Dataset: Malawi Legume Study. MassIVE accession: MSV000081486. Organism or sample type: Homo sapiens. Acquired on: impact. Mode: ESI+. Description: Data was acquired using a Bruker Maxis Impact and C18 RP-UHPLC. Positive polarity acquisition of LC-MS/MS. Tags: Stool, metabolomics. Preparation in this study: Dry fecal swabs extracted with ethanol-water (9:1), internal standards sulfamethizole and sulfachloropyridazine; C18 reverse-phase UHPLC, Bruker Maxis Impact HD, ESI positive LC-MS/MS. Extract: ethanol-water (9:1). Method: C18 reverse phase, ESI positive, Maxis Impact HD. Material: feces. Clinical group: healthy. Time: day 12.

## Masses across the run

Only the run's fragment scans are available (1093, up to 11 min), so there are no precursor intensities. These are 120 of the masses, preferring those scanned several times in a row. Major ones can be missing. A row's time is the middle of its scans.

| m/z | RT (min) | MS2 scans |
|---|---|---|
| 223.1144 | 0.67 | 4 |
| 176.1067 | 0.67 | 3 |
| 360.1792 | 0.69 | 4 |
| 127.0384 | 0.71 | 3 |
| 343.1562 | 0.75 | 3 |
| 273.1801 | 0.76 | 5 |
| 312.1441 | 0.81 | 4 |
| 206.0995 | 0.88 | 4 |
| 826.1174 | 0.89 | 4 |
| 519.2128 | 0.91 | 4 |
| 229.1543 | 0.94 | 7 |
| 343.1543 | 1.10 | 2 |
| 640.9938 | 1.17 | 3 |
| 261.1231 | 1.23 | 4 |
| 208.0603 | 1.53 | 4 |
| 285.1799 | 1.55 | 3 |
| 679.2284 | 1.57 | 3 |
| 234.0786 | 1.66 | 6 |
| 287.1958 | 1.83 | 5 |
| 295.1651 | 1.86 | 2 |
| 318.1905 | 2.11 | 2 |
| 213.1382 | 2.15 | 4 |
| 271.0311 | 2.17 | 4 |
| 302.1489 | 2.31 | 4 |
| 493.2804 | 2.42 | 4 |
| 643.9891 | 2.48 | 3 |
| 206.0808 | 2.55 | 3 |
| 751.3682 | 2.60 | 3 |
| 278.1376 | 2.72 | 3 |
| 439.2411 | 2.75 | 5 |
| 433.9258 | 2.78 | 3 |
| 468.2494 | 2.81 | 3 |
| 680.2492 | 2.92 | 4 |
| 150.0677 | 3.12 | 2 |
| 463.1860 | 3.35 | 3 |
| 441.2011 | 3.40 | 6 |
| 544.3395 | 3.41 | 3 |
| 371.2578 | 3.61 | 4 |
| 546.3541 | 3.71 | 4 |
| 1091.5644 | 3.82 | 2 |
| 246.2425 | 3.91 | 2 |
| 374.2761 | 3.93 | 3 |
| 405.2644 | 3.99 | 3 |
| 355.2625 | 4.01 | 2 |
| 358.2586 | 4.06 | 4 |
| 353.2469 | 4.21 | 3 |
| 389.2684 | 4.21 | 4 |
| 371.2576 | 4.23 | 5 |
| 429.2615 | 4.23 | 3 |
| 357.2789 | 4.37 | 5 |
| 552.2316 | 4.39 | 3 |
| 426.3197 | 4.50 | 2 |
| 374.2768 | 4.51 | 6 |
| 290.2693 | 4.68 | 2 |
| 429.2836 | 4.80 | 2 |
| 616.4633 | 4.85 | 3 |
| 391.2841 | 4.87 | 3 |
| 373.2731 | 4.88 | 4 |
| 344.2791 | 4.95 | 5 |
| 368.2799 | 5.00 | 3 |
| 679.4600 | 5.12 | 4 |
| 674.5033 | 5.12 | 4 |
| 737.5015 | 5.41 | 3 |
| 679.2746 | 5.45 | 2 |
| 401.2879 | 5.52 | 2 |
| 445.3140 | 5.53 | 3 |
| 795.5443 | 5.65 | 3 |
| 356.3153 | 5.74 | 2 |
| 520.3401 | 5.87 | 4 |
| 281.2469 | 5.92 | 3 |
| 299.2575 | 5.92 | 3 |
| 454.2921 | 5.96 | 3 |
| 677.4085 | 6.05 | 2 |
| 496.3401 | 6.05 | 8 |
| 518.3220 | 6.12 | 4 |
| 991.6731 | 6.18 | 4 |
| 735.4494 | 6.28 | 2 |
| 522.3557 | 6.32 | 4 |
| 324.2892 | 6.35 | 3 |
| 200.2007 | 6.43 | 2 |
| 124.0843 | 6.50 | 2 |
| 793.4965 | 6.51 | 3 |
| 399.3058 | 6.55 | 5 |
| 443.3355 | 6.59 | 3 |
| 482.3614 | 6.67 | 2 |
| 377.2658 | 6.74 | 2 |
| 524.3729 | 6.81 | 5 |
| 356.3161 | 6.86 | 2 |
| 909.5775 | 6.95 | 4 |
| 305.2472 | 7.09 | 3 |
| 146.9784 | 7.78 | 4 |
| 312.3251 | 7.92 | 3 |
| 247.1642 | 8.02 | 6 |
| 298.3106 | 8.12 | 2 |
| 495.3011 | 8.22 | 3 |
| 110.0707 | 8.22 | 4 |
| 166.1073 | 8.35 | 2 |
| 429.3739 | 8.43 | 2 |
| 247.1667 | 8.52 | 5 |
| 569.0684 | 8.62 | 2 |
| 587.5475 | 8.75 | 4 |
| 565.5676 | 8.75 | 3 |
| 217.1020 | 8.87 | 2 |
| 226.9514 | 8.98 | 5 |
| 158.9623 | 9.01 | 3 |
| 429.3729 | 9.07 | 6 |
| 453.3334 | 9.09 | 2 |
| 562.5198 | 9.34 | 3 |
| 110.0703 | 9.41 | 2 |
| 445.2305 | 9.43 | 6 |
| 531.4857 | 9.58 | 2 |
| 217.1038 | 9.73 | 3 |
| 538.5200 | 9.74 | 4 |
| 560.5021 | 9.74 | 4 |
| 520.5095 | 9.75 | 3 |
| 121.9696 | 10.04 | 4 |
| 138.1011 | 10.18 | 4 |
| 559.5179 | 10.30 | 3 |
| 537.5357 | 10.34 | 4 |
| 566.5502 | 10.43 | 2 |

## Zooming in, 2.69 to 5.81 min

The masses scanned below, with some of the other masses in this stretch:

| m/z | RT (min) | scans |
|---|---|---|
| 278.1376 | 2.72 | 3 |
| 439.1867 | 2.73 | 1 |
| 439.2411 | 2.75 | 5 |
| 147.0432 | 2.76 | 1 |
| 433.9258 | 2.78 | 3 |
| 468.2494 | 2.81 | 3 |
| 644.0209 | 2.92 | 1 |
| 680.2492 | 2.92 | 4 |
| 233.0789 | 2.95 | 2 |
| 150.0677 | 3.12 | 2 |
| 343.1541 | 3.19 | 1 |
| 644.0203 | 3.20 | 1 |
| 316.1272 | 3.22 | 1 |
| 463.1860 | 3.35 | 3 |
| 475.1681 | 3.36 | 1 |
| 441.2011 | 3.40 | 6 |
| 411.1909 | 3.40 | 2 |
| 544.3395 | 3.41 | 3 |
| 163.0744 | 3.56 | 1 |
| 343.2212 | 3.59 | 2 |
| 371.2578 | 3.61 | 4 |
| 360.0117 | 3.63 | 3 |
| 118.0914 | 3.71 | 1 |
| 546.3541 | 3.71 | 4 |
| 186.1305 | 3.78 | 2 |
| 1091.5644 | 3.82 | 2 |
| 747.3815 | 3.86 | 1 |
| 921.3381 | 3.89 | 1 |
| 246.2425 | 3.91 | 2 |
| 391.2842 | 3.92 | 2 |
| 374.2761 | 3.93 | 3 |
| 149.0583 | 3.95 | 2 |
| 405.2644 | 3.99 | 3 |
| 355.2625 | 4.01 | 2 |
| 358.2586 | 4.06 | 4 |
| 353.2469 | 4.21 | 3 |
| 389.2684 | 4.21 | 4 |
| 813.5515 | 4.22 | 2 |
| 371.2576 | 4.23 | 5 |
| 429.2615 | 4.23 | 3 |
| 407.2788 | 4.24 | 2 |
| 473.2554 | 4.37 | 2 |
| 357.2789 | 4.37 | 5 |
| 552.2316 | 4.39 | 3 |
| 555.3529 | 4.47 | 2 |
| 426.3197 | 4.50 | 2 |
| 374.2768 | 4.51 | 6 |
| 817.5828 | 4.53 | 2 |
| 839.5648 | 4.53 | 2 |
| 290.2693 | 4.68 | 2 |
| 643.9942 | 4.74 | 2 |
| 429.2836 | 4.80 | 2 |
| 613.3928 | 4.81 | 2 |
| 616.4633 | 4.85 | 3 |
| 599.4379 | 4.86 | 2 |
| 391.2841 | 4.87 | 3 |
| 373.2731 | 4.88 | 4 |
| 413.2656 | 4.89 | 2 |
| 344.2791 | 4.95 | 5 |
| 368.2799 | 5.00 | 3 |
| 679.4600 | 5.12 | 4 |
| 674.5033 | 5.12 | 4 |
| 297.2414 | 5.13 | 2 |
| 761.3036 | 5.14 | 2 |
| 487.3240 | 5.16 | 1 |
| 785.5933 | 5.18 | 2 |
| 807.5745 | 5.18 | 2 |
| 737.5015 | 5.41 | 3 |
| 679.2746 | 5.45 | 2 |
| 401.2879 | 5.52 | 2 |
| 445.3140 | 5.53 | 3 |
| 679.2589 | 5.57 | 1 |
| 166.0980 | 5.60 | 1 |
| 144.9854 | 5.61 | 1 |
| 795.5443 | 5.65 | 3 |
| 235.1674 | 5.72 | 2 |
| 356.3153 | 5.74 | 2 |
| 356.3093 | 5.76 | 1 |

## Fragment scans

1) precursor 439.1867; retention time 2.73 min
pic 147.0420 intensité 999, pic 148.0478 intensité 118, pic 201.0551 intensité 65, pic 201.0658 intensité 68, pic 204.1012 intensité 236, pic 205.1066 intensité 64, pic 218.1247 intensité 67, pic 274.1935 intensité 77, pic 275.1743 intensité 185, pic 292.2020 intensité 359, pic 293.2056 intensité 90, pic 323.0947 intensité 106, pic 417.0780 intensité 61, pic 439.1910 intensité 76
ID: Tentative composition C24H27N2O6+. A better scan would help confirm this.

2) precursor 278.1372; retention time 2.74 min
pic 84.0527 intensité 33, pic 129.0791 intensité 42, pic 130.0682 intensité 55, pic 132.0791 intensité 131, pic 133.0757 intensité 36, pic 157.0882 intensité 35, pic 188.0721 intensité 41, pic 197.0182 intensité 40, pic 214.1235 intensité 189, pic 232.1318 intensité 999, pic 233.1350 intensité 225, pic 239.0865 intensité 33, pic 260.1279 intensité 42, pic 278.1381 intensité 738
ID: Tentative composition C15H20NO4+.
Peak formulas, by exact mass:
188.0721: C11H10NO2+ loss of C4H10O2
214.1235: C14H16NO+ loss of CH2O2 + H2O
232.1318: C14H18NO2+ loss of CH2O2
260.1279: C15H18NO3+ loss of H2O
278.1381: C15H20NO4+ precursor

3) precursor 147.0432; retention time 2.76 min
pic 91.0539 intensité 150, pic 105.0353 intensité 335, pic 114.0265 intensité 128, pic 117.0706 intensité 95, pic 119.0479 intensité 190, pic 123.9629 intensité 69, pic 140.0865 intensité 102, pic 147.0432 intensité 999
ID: Tentative composition C9H7O2+. Possibly formed in the source.

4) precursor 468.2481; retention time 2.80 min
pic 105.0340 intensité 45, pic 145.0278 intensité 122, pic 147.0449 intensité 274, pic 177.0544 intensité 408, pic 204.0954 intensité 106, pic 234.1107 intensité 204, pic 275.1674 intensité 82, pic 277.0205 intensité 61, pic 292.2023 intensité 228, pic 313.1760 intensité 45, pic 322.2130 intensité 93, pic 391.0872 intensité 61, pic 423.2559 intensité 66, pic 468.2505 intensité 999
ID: [M+H]+ of C26H33N3O5; a weak lead is COc1cc(C=CC(=O)N(CCCN)CCCCNC(=O)C=Cc2ccc(O)cc2)ccc1O or something close to it.
Peak formulas, by exact mass:
105.0340: C7H5O+
145.0278: C9H5O2+
147.0449: C9H7O2+
177.0544: C10H9O3+
234.1107: C13H16NO3+
292.2023: C16H26N3O2+
313.1760: C15H25N2O5+
322.2130: C17H28N3O3+
468.2505: C26H34N3O5+ precursor

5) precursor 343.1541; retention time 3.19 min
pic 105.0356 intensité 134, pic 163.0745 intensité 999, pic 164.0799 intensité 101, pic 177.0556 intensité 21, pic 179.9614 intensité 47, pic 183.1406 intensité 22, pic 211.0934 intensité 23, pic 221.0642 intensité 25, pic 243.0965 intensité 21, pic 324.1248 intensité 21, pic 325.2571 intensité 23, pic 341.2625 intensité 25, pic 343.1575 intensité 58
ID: [M+H]+ of C20H22O5; a weak lead is Di(propylene glycol) dibenzoate, CC(COCC(C)OC(=O)c1ccccc1)OC(=O)c1ccccc1 or something close to it. A better scan would help confirm this.
Ranked candidates for C20H22O5 [M+H]+:
Di(propylene glycol) dibenzoate, CC(COCC(C)OC(=O)c1ccccc1)OC(=O)c1ccccc1 0.32
2-(2-benzoyloxypropoxy)propyl benzoate, CC(COC(=O)c1ccccc1)OCC(C)OC(=O)c1ccccc1 0.04
3-(3-benzoyloxypropoxy)propyl benzoate, O=C(OCCCOCCCOC(=O)c1ccccc1)c1ccccc1 0.03
other 0.61
Peak formulas, by exact mass:
163.0745: C10H11O2+
343.1575: C20H23O5+ precursor

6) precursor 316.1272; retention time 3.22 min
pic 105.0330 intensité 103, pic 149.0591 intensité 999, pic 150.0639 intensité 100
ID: Tentative composition C18H19O5+. What was isolated is the M+1 isotope of that ion.

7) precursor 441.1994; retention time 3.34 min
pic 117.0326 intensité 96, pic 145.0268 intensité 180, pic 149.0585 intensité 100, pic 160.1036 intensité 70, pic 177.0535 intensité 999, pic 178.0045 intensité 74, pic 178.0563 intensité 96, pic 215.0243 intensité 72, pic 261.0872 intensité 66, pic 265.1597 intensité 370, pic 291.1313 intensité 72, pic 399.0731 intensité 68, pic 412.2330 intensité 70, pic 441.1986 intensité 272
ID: [M+H]+ of C24H28N2O6; a weak lead is Diferuloyl putrescine, COc1cc(C=CC(=O)NCCCCNC(=O)C=Cc2ccc(O)c(OC)c2)ccc1O or something close to it.
Ranked candidates for C24H28N2O6 [M+H]+:
Diferuloyl putrescine, COc1cc(C=CC(=O)NCCCCNC(=O)C=Cc2ccc(O)c(OC)c2)ccc1O 0.38
COc1ccc(C=CC(=O)NCCCCNC(=O)C=Cc2ccc(OC)c(O)c2)cc1O 0.05
other 0.57
Peak formulas, by exact mass:
117.0326: C8H5O+
149.0585: C9H9O2+
177.0535: C10H9O3+
261.0872: C13H13N2O4+
265.1597: C19H21O+
441.1986: C24H29N2O6+ precursor

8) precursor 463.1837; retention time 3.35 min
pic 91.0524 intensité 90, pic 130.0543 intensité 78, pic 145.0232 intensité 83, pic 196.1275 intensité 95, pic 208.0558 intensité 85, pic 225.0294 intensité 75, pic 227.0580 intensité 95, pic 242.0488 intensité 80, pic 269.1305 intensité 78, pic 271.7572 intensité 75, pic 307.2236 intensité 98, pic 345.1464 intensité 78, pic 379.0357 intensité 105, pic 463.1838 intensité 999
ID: Comes out with scan 7, and together they fit one molecule, C24H28N2O6, as [M+H]+ there and [M+Na]+ here. So this ion is probably C24H28N2NaO6+.

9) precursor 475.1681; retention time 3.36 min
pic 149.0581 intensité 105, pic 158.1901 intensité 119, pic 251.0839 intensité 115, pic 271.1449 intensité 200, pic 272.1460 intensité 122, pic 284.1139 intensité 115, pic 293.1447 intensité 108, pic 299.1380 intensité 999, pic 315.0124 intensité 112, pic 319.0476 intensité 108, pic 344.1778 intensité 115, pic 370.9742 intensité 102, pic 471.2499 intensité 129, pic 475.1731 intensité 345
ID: Precursor loses C6H8O6 to 299.1380. By mass alone: 158.1901 C10H24N+. No confident formula. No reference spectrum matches.

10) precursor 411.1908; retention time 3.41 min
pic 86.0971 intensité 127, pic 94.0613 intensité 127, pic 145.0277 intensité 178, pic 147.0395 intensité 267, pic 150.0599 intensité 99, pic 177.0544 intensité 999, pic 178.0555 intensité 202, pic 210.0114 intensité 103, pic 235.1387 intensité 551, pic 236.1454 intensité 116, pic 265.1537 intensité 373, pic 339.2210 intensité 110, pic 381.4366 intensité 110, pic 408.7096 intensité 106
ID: C23H27N2O5+; most likely C23H26N2O5 as [M+H]+. No structure assigned. Class: Cinnamic acids and derivatives.
Ranked candidates for C23H26N2O5 [M+H]+:
COc1cc(C=CC(=O)NCCCCNC(=O)C=Cc2ccc(O)cc2)ccc1O 0.41
Coumaroyl feruloylputrescine, COc1cc(C=CC(=O)N(CCCCN)C(=O)C=Cc2ccc(O)cc2)ccc1O 0.03
other 0.56
Peak formulas, by exact mass:
86.0971: C5H12N+
145.0277: C9H5O2+
147.0395: C4H7N2O4+
177.0544: C10H9O3+
265.1537: C14H21N2O3+

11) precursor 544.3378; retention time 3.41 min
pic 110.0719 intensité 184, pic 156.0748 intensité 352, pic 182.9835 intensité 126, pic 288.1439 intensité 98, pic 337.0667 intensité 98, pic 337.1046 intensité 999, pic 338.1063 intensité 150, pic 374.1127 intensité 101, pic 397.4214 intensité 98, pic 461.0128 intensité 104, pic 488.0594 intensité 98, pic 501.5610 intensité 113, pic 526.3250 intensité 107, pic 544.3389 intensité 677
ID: Tentative composition C30H46N3O6+. A better scan would help confirm this. Much of the strong signal is not assigned to this ion.

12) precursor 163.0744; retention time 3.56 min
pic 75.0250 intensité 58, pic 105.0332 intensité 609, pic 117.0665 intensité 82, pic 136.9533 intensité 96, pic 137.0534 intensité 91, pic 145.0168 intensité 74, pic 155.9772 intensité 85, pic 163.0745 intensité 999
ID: Tentative composition C10H11O2+. A better scan would help confirm this.
Ranked candidates for C10H10O2 [M+H]+:
Allyl benzoate, C=CCOC(=O)c1ccccc1 0.22
Benzoylacetone, CC(=O)CC(=O)c1ccccc1 0.08
other 0.70
Peak formulas, by exact mass:
105.0332: C7H5O+ loss of C3H6O
163.0745: C10H11O2+ precursor

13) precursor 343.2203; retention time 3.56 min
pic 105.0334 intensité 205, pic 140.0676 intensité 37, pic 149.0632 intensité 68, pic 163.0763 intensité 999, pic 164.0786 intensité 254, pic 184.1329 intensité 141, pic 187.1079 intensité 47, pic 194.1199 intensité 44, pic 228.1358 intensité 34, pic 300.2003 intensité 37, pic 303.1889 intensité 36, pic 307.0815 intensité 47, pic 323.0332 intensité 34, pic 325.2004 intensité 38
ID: Tentative composition C17H31N2O5+. A better scan would help confirm this.
Peak formulas, by exact mass:
105.0334: C7H5O+
163.0763: C10H11O2+
184.1329: C10H18NO2+
187.1079: C8H15N2O3+

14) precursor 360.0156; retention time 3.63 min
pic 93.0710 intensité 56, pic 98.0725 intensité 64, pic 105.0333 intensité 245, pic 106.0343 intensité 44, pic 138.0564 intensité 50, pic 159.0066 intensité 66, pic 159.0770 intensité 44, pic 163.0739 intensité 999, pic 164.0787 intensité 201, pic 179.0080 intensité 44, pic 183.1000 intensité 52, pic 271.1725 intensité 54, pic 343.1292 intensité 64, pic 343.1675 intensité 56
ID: By mass alone: 93.0710 C7H9+. No confident formula. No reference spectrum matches.

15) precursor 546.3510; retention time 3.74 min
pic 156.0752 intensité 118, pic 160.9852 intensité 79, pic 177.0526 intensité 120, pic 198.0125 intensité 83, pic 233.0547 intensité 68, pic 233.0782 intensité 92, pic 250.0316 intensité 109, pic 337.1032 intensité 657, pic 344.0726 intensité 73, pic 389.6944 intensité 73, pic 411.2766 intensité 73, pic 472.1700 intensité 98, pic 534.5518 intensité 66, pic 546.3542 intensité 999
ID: Tentative composition C30H48N3O6+. A better scan would help confirm this.

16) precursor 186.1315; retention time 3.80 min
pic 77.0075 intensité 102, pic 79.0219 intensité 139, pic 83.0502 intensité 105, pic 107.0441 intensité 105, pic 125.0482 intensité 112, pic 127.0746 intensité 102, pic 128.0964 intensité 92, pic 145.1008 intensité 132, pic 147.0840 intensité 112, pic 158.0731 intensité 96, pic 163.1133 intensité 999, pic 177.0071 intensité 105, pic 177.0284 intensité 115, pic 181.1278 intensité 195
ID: No confident formula. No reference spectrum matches.

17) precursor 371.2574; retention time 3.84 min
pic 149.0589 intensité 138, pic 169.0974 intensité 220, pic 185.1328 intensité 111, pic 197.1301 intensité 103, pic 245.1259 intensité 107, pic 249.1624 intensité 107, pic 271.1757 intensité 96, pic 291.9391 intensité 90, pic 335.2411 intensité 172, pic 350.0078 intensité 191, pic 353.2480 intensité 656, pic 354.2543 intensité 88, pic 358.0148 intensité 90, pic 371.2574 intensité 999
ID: Tentative composition C24H35O3+.

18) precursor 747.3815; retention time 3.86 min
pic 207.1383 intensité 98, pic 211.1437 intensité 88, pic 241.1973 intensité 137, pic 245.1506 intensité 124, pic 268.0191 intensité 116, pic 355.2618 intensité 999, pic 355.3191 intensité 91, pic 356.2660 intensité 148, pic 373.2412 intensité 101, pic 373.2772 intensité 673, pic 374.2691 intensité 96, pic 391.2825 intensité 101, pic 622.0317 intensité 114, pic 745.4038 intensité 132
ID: C36H59O16+; most likely C36H58O16 as [M+H]+. No structure assigned.

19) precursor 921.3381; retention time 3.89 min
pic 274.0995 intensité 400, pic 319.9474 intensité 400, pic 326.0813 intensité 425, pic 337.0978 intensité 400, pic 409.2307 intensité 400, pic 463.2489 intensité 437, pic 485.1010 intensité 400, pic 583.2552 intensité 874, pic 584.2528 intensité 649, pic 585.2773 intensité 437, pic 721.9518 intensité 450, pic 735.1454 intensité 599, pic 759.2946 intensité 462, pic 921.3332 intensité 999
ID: Tentative composition C42H58NaO21+. A better scan would help confirm this.

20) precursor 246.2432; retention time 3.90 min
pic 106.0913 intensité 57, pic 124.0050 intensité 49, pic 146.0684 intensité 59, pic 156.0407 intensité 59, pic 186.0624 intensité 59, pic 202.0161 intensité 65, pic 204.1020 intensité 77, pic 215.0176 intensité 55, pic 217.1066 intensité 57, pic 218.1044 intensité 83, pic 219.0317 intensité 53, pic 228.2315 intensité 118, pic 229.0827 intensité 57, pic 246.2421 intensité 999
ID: Ion formula C14H32NO2+; adduct and structure open.

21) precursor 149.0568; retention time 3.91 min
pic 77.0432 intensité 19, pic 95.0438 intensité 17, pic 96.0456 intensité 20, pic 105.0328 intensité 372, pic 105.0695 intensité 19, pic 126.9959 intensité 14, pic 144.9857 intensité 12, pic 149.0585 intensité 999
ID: By mass alone: 96.0456 C5H6NO+. No confident formula. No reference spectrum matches.

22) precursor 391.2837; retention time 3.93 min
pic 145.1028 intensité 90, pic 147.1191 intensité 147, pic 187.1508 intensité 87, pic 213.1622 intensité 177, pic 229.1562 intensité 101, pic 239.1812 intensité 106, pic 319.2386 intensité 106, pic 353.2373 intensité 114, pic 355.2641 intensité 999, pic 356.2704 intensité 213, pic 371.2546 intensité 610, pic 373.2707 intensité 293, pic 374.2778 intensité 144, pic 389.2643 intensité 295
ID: Ion formula C24H39O4+; adduct and structure open. A better scan would help confirm this.

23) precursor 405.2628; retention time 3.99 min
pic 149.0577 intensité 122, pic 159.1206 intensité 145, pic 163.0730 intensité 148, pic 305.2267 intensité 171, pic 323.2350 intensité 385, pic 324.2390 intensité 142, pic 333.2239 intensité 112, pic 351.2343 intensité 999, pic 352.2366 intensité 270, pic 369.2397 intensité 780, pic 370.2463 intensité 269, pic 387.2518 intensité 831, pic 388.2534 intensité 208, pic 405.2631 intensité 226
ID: C24H37O5+; most likely C24H36O5 as [M+H]+. No structure assigned. Class: Steroids and steroid derivatives.
Ranked candidates for C24H36O5 [M+H]+:
2beta,3beta-Dihydroxy-6-oxo-5alpha-chol-7-en-24-oic acid, CC(CCC(=O)O)C1CCC2C3=CC(=O)C4CC(O)C(O)CC4(C)C3CCC21C 0.09
3alpha-Hydroxy-1,7-dioxo-5beta-cholan-24-oic Acid, CC(CCC(=O)O)C1CCC2C3C(=O)CC4CC(O)CC(=O)C4(C)C3CCC12C 0.08
CC(CCC(=O)O)C1CCC2C3C(=CC(=O)C12C)C1(C)CCC(O)CC1CC3O 0.04
3a-7,12-diketo-cholanic-acid, CC(CCC(=O)O)C1CCC2C3C(=O)CC4CC(O)CCC4(C)C3CC(=O)C12C 0.04
other 0.75
Peak formulas, by exact mass:
305.2267: C23H29+
323.2350: C23H31O+
333.2239: C24H29O+
351.2343: C24H31O2+ loss of 3 H2O
369.2397: C24H33O3+ loss of 2 H2O
387.2518: C24H35O4+ loss of H2O
405.2631: C24H37O5+ precursor

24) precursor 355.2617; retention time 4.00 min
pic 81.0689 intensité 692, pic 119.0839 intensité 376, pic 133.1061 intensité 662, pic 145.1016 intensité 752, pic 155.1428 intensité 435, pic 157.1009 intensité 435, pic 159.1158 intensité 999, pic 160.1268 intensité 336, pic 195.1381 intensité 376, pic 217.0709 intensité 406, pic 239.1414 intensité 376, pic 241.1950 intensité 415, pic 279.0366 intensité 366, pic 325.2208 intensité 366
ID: Ion formula C24H35O2+; adduct and structure open. A better scan would help confirm this.

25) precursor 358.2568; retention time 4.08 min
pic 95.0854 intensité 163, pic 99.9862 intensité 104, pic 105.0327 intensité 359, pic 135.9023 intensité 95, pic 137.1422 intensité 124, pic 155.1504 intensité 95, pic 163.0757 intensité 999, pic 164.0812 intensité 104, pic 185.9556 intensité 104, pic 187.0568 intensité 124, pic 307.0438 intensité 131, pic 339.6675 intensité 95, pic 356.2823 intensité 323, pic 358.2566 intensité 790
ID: Tentative composition C19H36NO5+. A better scan would help confirm this.
Peak formulas, by exact mass:
95.0854: C7H11+
105.0327: C7H5O+
163.0757: C10H11O2+
358.2566: C19H36NO5+ precursor

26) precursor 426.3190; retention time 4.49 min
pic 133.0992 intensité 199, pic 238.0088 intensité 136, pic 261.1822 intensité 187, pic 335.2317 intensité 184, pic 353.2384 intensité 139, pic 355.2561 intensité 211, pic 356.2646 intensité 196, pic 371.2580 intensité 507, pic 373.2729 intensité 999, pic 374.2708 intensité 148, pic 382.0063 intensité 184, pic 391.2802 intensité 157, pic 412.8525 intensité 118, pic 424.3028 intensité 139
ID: Tentative composition C24H44NO5+. A better scan would help confirm this. Much of the strong signal is not assigned to this ion.

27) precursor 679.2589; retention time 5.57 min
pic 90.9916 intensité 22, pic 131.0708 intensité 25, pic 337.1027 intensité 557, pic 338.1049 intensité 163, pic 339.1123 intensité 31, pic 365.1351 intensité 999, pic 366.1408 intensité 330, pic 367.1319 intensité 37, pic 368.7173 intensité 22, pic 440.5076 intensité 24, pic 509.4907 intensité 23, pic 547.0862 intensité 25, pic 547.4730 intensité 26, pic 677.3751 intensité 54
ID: Candidate ion formulas, none certain: C31H44NaO15+ 0.17. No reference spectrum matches.

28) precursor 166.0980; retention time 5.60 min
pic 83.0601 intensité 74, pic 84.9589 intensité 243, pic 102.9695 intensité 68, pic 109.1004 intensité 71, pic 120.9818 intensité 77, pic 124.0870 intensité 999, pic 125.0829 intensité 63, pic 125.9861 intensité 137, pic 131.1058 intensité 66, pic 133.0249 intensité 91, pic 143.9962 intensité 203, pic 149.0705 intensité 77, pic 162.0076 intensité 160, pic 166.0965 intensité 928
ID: Precursor loses C2H2O to 124.0870. By mass alone: 83.0601 C4H7N2+. Candidate ion formulas, none certain: C8H12N3O+ 0.45. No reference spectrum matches.

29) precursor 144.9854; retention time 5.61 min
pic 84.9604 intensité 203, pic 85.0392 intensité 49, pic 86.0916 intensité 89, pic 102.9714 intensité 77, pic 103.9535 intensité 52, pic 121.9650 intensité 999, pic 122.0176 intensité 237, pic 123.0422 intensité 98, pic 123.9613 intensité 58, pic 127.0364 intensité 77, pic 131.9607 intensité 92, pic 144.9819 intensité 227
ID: Reads as chromium adduct ion (CrC2H7NO3+).

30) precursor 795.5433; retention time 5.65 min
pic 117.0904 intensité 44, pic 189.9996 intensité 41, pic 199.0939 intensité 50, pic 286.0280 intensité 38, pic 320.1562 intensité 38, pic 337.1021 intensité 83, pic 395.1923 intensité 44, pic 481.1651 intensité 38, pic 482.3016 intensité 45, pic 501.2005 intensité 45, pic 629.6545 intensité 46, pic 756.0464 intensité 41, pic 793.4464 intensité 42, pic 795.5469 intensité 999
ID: Tentative composition C39H80NaO14+. Another ion of the same compound would help confirm this.

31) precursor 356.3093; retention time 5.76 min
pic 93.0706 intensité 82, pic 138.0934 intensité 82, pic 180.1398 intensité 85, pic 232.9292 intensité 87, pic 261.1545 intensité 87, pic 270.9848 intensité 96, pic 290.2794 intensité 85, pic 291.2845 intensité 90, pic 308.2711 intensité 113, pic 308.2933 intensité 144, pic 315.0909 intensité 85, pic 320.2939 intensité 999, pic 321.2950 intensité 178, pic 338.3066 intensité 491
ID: By mass alone: 93.0706 C7H9+. No confident formula. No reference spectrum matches.

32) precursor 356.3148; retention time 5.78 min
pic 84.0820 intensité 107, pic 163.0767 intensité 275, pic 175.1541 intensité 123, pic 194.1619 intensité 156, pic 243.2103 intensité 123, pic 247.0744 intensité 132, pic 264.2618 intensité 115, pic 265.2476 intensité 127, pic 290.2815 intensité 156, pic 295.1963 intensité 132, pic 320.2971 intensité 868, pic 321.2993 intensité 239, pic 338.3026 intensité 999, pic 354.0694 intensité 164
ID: Tentative composition C21H42NO3+.

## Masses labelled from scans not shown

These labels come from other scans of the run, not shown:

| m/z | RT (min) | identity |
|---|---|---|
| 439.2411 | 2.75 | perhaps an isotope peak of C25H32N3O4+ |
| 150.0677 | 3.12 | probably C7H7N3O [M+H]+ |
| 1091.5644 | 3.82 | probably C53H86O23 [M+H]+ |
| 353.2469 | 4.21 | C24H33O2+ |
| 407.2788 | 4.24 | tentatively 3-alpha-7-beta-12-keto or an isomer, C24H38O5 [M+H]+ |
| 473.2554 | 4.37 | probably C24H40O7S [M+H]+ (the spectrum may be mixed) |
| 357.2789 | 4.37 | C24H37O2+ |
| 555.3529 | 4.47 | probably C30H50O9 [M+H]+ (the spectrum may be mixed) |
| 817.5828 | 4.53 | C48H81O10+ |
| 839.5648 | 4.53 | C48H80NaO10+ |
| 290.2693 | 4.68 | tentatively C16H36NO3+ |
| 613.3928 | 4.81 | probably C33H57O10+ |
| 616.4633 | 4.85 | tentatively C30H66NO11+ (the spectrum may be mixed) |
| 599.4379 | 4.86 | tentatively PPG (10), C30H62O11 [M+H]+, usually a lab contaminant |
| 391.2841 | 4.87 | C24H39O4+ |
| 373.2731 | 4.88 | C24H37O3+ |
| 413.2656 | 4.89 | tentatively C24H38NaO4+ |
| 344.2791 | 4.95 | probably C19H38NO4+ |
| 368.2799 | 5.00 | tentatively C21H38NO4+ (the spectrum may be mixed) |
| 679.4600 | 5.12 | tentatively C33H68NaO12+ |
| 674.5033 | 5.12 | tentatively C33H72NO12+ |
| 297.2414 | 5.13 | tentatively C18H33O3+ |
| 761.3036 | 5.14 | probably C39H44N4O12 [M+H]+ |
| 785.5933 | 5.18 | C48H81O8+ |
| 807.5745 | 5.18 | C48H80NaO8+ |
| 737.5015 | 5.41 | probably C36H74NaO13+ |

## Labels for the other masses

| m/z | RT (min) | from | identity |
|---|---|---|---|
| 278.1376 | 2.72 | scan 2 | tentatively C15H20NO4+ |
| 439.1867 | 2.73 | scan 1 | tentatively C24H27N2O6+ |
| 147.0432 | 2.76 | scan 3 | tentatively C9H7O2+ |
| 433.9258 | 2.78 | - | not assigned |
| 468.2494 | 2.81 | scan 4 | tentatively COc1cc(C=CC(=O)N(CCCN)CCCCNC(=O)C=Cc2ccc(O)cc2)ccc1O or an isomer, C26H33N3O5 [M+H]+ |
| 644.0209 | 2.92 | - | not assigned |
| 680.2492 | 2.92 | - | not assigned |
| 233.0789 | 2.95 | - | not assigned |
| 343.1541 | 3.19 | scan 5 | tentatively Di(propylene glycol) dibenzoate or an isomer, C20H22O5 [M+H]+, usually a lab contaminant |
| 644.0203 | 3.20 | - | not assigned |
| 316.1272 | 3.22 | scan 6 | perhaps an isotope peak of C18H19O5+ |
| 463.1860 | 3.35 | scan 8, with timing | probably [M+Na]+ of the molecule that gives 441.2011 (tentatively Diferuloyl putrescine or an isomer) |
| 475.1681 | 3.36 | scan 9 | not assigned |
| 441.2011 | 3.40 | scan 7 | tentatively Diferuloyl putrescine or an isomer, C24H28N2O6 [M+H]+ |
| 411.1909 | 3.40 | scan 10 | probably C23H26N2O5 [M+H]+ |
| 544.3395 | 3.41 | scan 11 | tentatively C30H46N3O6+ (the spectrum may be mixed) |
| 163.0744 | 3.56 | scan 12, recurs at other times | tentatively C10H11O2+ (perhaps background, or a peak's tail) |
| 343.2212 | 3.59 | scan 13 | tentatively C17H31N2O5+ |
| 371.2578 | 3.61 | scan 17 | tentatively C24H35O3+ |
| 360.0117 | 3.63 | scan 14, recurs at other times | not assigned (perhaps background, or a peak's tail) |
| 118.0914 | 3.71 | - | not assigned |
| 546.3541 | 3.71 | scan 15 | tentatively C30H48N3O6+ |
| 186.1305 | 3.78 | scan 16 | not assigned |
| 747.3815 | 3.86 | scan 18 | probably C36H58O16 [M+H]+ |
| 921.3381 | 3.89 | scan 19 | tentatively C42H58NaO21+ |
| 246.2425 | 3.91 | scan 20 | probably C14H32NO2+ |
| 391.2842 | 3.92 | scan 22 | probably C24H39O4+ |
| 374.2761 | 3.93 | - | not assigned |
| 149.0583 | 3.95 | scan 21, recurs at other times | not assigned (perhaps background, or a peak's tail) |
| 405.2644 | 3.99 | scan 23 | probably C24H36O5 [M+H]+ |
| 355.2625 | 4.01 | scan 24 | probably C24H35O2+ |
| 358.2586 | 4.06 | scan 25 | tentatively C19H36NO5+ |
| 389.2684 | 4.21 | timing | probably [M+H-H2O]+ of the molecule that gives 407.2788 (tentatively 3-alpha-7-beta-12-keto or an isomer) |
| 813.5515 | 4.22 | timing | probably [2M+H]+ of the molecule that gives 407.2788 (tentatively 3-alpha-7-beta-12-keto or an isomer) |
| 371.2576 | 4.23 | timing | probably [M+H-2H2O]+ of the molecule that gives 407.2788 (tentatively 3-alpha-7-beta-12-keto or an isomer) |
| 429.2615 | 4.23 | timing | probably [M+Na]+ of the molecule that gives 407.2788 (tentatively 3-alpha-7-beta-12-keto or an isomer) |
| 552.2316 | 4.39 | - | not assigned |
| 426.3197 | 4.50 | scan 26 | tentatively C24H44NO5+ (the spectrum may be mixed) |
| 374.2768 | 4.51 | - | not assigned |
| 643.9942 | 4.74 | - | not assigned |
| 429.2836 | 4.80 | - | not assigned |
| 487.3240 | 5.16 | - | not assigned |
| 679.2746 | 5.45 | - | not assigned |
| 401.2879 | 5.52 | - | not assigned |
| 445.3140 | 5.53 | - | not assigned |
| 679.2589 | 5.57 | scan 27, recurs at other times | not assigned (perhaps background, or a peak's tail) |
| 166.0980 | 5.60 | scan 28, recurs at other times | not assigned (perhaps background, or a peak's tail) |
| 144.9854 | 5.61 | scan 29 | probably a chromium adduct ion |
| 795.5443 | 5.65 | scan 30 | tentatively C39H80NaO14+ |
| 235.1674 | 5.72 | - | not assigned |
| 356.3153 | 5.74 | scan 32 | tentatively C21H42NO3+ |
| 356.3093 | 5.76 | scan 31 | not assigned |

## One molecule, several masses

- At 3.40 min, 2 masses probably come from one molecule, tentatively Diferuloyl putrescine or an isomer (C24H28N2O6): 441.2011 [M+H]+ and 463.1860 [M+Na]+.
- At 4.24 min, 5 masses probably come from one molecule, tentatively 3-alpha-7-beta-12-keto or an isomer (C24H38O5): 407.2788 [M+H]+, 429.2615 [M+Na]+, 389.2684 [M+H-H2O]+, 371.2576 [M+H-2H2O]+ and 813.5515 [2M+H]+.